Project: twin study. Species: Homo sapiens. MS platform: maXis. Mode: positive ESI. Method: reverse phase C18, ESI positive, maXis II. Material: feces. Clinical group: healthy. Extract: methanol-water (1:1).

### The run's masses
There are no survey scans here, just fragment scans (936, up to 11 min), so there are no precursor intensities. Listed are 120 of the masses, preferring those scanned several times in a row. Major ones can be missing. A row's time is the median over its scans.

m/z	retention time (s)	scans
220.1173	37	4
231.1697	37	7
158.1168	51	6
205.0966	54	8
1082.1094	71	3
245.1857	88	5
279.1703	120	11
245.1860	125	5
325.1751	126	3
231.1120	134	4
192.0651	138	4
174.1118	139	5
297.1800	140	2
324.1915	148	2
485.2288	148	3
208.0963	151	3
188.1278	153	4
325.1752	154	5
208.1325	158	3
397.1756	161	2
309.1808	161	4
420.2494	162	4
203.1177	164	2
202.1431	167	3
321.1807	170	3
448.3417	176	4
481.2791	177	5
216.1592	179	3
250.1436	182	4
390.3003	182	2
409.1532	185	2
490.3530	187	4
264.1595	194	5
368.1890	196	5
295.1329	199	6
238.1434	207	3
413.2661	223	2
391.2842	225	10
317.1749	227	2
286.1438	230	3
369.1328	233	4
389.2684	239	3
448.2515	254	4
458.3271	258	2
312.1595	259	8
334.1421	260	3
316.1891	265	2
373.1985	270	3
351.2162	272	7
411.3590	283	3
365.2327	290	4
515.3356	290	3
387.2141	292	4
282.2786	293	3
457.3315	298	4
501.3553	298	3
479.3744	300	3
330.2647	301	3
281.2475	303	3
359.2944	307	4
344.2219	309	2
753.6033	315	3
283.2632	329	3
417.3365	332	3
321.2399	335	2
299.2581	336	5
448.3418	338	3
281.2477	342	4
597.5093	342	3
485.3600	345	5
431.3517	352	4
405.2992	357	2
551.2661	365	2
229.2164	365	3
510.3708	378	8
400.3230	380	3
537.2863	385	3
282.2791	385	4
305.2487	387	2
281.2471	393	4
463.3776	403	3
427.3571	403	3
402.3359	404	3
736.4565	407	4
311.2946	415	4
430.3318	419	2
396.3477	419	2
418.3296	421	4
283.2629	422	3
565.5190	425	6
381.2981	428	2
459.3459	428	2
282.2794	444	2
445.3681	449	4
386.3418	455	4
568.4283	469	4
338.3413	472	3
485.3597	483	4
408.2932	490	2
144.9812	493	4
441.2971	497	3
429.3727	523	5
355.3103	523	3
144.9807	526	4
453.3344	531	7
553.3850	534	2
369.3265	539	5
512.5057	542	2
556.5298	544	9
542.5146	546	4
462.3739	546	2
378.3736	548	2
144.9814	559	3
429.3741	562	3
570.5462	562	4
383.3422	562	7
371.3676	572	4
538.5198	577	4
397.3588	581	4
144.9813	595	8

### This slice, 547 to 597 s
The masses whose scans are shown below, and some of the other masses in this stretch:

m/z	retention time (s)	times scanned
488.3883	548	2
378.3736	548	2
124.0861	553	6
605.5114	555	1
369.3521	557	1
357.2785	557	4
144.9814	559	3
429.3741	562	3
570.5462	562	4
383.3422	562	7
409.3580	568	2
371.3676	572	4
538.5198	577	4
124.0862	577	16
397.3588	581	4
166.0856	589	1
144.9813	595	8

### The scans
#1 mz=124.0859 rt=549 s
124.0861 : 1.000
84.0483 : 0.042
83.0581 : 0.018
Best ion formula, uncertain: C6H10N3+. A better scan would help confirm this.

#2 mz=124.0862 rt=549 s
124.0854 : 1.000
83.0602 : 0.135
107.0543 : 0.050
Ion formula C6H10N3+; adduct and structure open. Class: Diazines. A better scan would help confirm this.
Peak assignments: 83.0602 C4H7N2+ | 124.0854 precursor

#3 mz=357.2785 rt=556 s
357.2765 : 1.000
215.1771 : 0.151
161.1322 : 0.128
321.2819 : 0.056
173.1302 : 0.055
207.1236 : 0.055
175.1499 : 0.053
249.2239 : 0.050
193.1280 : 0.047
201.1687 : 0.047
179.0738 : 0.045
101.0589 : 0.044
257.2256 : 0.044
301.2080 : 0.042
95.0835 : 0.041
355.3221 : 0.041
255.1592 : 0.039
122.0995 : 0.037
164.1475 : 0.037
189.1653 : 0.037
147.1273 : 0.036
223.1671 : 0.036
Best ion formula, uncertain: C24H37O2+.

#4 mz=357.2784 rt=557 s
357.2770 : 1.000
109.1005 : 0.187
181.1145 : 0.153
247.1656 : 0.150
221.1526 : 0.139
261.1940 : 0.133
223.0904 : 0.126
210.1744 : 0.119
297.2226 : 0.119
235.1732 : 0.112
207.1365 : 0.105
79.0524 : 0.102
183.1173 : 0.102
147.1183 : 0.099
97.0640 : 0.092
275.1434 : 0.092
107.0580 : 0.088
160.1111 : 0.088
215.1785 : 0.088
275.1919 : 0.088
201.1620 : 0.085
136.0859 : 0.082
Best ion formula, uncertain: C24H37O2+.

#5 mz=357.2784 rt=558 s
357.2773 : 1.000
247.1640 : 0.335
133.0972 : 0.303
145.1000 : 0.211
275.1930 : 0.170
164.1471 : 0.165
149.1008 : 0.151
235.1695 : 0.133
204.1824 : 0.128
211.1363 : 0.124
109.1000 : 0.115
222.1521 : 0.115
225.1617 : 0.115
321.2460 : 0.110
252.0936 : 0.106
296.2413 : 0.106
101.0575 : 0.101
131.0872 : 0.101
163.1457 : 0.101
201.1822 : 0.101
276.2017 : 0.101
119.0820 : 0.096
Best ion formula, uncertain: C24H37O2+. Much of the strong signal is not assigned to this ion.

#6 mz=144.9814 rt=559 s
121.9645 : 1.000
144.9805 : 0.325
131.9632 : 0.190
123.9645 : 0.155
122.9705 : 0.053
Reads as inorganic or metal-containing ion.

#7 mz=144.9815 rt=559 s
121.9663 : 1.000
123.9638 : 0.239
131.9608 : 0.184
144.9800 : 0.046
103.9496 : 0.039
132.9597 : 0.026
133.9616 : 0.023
Reads as inorganic or metal-containing ion.

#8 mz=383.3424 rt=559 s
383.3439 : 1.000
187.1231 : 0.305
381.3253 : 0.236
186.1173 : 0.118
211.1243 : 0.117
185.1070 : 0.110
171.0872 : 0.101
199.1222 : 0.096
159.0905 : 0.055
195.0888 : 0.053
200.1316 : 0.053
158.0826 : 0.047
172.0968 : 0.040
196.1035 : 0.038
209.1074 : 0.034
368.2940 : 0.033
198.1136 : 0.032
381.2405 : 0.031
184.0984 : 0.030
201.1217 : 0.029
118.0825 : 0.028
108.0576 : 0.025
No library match. Formula: undetermined. Fragments with one fitting formula: 172.0968 C8H14NO3+, 159.0905 C10H11N2+. Commonly read as 159.0905 (tryptophan immonium), though other structures fit.

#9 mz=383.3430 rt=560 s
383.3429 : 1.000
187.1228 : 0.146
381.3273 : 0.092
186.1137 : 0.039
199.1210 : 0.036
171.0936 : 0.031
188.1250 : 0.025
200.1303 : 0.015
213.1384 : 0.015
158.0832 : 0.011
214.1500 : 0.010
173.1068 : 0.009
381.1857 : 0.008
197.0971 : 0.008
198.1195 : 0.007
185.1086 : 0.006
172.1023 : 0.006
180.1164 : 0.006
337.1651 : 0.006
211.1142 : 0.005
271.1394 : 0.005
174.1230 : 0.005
Best ion formula, uncertain: C26H43N2+.
Peak assignments: 173.1068 C11H13N2+ | 186.1137 C12H14N2+• | 187.1228 C12H15N2+ | 199.1210 C13H15N2+ | 200.1303 C13H16N2+• | 213.1384 C14H17N2+ | 383.3429 precursor

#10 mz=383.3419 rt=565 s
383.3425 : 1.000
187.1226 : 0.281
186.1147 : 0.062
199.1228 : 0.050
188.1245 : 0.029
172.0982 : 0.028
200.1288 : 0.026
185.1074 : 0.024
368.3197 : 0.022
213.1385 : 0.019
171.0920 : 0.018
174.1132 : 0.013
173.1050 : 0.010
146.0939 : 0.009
Best ion formula, uncertain: C26H43N2+.
Peak assignments: 171.0920 C11H11N2+ | 172.0982 C11H12N2+• | 185.1074 C12H13N2+ | 186.1147 C12H14N2+• | 187.1226 C12H15N2+ | 199.1228 C13H15N2+ | 213.1385 C14H17N2+ | 383.3425 precursor

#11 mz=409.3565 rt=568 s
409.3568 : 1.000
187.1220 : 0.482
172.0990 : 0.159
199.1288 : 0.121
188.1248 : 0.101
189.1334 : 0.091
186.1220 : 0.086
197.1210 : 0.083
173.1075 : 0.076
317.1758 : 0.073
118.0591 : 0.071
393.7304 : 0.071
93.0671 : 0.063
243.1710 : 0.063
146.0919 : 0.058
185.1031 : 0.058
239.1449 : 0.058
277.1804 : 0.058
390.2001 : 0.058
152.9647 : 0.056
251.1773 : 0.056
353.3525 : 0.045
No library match. Tentative formulas, best first: C28H45N2+ 0.10.

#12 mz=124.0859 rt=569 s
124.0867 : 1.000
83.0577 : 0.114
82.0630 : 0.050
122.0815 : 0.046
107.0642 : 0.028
Ion formula C6H10N3+; adduct and structure open. A better scan would help confirm this.

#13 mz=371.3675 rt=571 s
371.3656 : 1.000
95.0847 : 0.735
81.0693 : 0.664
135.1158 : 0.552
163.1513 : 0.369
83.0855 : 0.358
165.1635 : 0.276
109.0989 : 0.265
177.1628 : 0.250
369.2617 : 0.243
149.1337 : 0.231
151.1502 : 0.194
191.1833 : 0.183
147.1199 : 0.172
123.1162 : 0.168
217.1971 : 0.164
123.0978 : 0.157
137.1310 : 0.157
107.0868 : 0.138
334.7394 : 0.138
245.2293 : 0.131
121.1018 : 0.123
Best ion formula, uncertain: C27H47+.

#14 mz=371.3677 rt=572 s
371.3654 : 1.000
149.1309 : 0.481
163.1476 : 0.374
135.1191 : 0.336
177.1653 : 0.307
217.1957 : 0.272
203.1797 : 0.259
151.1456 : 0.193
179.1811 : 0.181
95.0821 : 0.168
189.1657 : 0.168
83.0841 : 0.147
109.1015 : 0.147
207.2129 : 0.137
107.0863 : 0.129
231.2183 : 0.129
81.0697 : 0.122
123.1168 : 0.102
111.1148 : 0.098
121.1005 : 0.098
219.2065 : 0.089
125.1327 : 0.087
Ion formula C27H47+; adduct and structure open. A better scan would help confirm this.

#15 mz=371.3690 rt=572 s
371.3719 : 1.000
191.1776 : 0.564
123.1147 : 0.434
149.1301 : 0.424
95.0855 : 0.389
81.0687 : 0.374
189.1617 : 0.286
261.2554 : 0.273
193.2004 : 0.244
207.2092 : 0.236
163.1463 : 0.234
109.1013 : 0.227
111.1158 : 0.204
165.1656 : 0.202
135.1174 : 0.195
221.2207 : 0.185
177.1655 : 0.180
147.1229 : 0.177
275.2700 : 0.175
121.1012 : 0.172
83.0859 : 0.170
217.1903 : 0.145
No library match. Formula: undetermined. Fragments with one fitting formula: 147.1229 C5H15N4O+, 135.1174 C10H15+, 121.1012 C9H13+, 111.1158 C8H15+, 109.1013 C8H13+, 95.0855 C7H11+, 83.0859 C6H11+.

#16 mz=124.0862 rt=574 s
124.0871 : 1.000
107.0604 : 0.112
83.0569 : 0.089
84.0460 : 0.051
Ion formula C6H10N3+; adduct and structure open. A better scan would help confirm this.

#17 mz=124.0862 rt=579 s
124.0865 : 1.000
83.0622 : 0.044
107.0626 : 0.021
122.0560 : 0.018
Best ion formula, uncertain: C6H10N3+.

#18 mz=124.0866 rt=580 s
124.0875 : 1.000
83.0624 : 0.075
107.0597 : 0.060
Ion formula C6H10N3+; adduct and structure open. A better scan would help confirm this.

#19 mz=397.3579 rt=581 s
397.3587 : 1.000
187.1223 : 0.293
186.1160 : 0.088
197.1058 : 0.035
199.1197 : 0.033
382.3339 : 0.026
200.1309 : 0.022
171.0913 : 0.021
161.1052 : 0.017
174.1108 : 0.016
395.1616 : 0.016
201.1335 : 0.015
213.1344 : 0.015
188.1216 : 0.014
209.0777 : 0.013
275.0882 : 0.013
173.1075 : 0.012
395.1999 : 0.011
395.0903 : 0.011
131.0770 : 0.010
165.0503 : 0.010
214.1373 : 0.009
Best ion formula, uncertain: C27H45N2+. A better scan would help confirm this.
Peak assignments: 171.0913 C11H11N2+ | 173.1075 C11H13N2+ | 187.1223 C12H15N2+ | 397.3587 precursor

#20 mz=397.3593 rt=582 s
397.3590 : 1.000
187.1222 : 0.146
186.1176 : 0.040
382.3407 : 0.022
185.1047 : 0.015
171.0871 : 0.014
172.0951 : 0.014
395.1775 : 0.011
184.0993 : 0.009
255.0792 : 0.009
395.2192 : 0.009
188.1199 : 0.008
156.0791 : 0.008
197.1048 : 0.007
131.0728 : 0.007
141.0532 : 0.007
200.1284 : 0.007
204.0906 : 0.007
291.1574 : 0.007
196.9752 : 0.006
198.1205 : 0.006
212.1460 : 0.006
Best ion formula, uncertain: C27H45N2+. A better scan would help confirm this.
Peak assignments: 156.0791 C11H10N+ | 187.1222 C12H15N2+ | 397.3590 precursor

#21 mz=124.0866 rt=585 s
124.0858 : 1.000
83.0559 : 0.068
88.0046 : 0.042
Ion formula C6H10N3+; adduct and structure open. A better scan would help confirm this.

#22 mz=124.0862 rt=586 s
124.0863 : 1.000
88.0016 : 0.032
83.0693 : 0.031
Ion formula C6H10N3+; adduct and structure open. A better scan would help confirm this.

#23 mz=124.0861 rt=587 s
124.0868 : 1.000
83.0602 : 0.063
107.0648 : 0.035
Ion formula C6H10N3+; adduct and structure open. A better scan would help confirm this.
Peak assignments: 83.0602 C4H7N2+ | 124.0868 precursor

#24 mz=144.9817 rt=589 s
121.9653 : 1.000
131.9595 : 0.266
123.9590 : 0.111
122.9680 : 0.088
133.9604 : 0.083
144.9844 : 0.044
Reads as inorganic or metal-containing ion.

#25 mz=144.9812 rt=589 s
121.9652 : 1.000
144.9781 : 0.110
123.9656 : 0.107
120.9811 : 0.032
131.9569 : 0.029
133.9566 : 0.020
Best ion formula, uncertain: C2H7ClO3P+. Much of the strong signal is not assigned to this ion.

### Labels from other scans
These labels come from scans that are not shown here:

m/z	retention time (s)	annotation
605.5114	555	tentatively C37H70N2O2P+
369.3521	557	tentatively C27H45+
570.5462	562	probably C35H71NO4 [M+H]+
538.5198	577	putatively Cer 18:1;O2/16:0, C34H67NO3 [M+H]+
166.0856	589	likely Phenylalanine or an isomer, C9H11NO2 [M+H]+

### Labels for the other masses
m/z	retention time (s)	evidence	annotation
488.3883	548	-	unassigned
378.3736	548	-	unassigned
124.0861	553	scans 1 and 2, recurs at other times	tentatively C6H10N3+ (perhaps background, or a peak's tail)
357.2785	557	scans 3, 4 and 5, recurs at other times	tentatively C24H37O2+ (perhaps background, or a peak's tail)
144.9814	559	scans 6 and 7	probably an inorganic or metal-containing ion
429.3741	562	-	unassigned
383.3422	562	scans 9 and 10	tentatively C26H43N2+
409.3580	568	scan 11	unassigned
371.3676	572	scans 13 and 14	tentatively C27H47+
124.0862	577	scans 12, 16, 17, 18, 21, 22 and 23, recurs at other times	probably C6H10N3+ (perhaps background, or a peak's tail)
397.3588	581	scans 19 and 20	tentatively C27H45N2+
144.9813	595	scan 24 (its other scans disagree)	probably an inorganic or metal-containing ion